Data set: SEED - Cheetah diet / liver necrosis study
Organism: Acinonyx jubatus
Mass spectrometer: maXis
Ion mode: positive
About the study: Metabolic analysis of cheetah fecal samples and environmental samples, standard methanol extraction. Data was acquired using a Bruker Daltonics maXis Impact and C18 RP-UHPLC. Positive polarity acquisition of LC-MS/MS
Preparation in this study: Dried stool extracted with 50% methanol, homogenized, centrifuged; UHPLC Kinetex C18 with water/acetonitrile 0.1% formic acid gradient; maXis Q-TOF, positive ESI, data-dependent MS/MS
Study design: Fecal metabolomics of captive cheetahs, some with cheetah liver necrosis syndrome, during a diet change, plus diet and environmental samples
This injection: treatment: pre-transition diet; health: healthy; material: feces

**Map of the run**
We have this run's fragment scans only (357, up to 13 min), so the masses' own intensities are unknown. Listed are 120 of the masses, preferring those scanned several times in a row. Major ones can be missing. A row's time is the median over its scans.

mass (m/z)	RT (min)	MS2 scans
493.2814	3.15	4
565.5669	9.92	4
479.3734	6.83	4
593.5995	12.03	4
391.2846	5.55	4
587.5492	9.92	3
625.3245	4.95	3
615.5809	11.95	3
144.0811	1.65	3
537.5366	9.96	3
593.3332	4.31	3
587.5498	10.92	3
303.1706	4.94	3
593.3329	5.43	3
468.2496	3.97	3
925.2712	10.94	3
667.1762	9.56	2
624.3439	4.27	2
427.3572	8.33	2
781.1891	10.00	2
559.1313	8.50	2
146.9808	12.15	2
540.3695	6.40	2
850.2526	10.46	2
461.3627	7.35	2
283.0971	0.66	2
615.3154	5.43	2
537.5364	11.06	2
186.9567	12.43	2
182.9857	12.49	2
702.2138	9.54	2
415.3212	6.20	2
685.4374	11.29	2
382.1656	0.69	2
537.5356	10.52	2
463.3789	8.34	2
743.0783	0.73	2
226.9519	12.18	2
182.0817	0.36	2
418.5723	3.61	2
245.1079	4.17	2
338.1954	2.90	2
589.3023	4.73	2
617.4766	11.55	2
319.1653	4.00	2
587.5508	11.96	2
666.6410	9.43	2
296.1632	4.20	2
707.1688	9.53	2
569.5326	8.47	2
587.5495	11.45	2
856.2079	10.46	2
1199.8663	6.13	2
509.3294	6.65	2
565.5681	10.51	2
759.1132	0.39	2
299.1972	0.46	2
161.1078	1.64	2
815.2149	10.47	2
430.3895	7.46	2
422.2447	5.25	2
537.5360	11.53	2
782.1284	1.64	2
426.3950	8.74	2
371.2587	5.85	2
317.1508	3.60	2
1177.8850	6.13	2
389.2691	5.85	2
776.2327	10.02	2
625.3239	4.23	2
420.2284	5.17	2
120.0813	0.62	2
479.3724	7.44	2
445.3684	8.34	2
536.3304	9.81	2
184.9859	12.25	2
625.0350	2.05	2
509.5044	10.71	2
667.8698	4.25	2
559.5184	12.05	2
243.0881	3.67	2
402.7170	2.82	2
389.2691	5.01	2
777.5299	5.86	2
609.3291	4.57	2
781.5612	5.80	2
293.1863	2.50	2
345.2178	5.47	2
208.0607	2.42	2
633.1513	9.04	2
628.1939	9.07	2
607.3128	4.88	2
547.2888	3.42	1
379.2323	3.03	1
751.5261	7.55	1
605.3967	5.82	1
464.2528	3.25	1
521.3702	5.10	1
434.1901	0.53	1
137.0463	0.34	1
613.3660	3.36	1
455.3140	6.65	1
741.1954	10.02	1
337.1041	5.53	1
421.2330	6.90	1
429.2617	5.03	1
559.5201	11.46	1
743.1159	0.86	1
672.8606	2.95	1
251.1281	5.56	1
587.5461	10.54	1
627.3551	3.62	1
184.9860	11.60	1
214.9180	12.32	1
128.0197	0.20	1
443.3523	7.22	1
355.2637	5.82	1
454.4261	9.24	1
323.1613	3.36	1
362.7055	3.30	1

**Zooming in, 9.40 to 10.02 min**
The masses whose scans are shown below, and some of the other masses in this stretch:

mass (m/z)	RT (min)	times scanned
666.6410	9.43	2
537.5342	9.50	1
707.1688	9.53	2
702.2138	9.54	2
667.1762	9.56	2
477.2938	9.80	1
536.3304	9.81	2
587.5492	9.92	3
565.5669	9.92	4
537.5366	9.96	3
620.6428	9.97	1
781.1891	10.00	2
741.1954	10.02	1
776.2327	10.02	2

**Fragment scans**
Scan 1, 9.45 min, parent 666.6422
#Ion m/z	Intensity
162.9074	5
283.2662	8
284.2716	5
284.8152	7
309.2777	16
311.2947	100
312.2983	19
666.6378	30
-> Likely siloxane background ion. This scan alone may not settle the call.

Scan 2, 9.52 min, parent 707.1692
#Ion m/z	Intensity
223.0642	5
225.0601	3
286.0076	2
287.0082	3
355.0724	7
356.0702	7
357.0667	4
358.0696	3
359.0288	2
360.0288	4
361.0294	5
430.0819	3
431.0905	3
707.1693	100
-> Likely siloxane background ion. This scan alone may not settle the call.

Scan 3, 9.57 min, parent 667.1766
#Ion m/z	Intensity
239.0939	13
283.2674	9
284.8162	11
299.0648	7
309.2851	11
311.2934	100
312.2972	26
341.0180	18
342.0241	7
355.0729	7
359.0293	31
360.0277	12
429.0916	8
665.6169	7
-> Likely siloxane background ion.

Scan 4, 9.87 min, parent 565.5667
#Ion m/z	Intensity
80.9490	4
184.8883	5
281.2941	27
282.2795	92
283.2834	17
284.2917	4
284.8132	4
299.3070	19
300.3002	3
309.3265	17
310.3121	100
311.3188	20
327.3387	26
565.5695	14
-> Likely N-[2-(hexadecanoylamino)ethyl]octadecanamide, CCCCCCCCCCCCCCCCCC(=O)NCCNC(=O)CCCCCCCCCCCCCCC or a close isomer (C36H72N2O2, [M+H]+).
Peak assignments: 282.2795 C18H36NO+; 299.3070 C18H39N2O+; 309.3265 C20H41N2+; 310.3121 C20H40NO+; 327.3387 C20H43N2O+; 565.5695 C36H73N2O2+ (precursor)

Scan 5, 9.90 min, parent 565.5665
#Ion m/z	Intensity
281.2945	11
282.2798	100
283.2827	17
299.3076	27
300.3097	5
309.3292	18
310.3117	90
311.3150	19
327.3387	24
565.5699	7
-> Likely N-[2-(hexadecanoylamino)ethyl]octadecanamide, CCCCCCCCCCCCCCCCCC(=O)NCCNC(=O)CCCCCCCCCCCCCCC or a close isomer (C36H72N2O2, [M+H]+).
Peak assignments: 282.2798 C18H36NO+; 299.3076 C18H39N2O+; 310.3117 C20H40NO+; 327.3387 C20H43N2O+; 565.5699 C36H73N2O2+ (precursor)

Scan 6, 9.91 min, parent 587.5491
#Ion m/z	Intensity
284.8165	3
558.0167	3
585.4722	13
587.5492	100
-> Comes out with scan 4, and together they fit one molecule, C36H72N2O2, as [M+H]+ there and [M+Na]+ here. That would make the ion C36H72N2NaO2+.

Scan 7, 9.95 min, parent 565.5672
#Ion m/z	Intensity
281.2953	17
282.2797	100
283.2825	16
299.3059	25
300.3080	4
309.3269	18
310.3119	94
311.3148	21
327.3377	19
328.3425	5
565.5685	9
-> Likely N-[2-(hexadecanoylamino)ethyl]octadecanamide, CCCCCCCCCCCCCCCCCC(=O)NCCNC(=O)CCCCCCCCCCCCCCC or a close isomer (C36H72N2O2, [M+H]+).
Peak assignments: 281.2953 C18H37N2+; 282.2797 C18H36NO+; 299.3059 C18H39N2O+; 309.3269 C20H41N2+; 310.3119 C20H40NO+; 327.3377 C20H43N2O+; 565.5685 C36H73N2O2+ (precursor)

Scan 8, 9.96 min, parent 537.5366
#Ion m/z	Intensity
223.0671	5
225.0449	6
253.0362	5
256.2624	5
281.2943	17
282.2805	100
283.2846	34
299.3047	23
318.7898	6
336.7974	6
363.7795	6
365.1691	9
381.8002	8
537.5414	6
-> [M+H]+ of C34H68N2O2; a weak lead is N-[2-(hexadecanoylamino)ethyl]hexadecanamide, CCCCCCCCCCCCCCCC(=O)NCCNC(=O)CCCCCCCCCCCCCCC or something close to it.
Peak assignments: 282.2805 C18H36NO+; 537.5414 C34H69N2O2+ (precursor)

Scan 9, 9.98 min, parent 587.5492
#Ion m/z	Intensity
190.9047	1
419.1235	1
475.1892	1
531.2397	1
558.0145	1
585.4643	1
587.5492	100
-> Appears at about the same time as scan 4, and the two masses fit one molecule, C36H72N2O2, as [M+H]+ there and [M+Na]+ here. The ion is then C36H72N2NaO2+.

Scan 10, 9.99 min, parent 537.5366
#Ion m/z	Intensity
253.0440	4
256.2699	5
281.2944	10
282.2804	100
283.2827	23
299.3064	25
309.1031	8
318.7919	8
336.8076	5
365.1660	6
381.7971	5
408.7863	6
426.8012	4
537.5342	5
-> [M+H]+ of C34H68N2O2; a weak lead is N-[2-(hexadecanoylamino)ethyl]hexadecanamide, CCCCCCCCCCCCCCCC(=O)NCCNC(=O)CCCCCCCCCCCCCCC or something close to it. Class: Fatty Acyls.
Peak assignments: 282.2804 C18H36NO+; 299.3064 C18H39N2O+; 537.5342 C34H69N2O2+ (precursor)

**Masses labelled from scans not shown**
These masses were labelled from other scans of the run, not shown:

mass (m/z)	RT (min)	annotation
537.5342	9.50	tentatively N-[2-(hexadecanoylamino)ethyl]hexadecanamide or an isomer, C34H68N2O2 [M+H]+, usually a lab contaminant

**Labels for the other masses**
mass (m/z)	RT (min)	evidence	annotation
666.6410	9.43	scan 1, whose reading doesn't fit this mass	unlabelled
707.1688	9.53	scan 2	probably a siloxane background ion
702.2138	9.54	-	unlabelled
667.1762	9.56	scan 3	probably a siloxane background ion
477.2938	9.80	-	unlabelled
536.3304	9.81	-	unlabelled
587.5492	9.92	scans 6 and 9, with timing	probably [M+Na]+ of the molecule that gives 565.5669 (likely N-[2-(hexadecanoylamino)ethyl]octadecanamide or an isomer), usually a lab contaminant
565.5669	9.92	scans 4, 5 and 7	likely N-[2-(hexadecanoylamino)ethyl]octadecanamide or an isomer, C36H72N2O2 [M+H]+, usually a lab contaminant
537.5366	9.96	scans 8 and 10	tentatively N-[2-(hexadecanoylamino)ethyl]hexadecanamide or an isomer, C34H68N2O2 [M+H]+, usually a lab contaminant
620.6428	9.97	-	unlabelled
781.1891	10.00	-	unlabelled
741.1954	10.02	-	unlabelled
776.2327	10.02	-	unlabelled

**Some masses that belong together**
- At 9.92 min, 2 masses probably come from one molecule, likely N-[2-(hexadecanoylamino)ethyl]octadecanamide or an isomer (C36H72N2O2), usually a lab contaminant: 565.5669 [M+H]+ and 587.5492 [M+Na]+.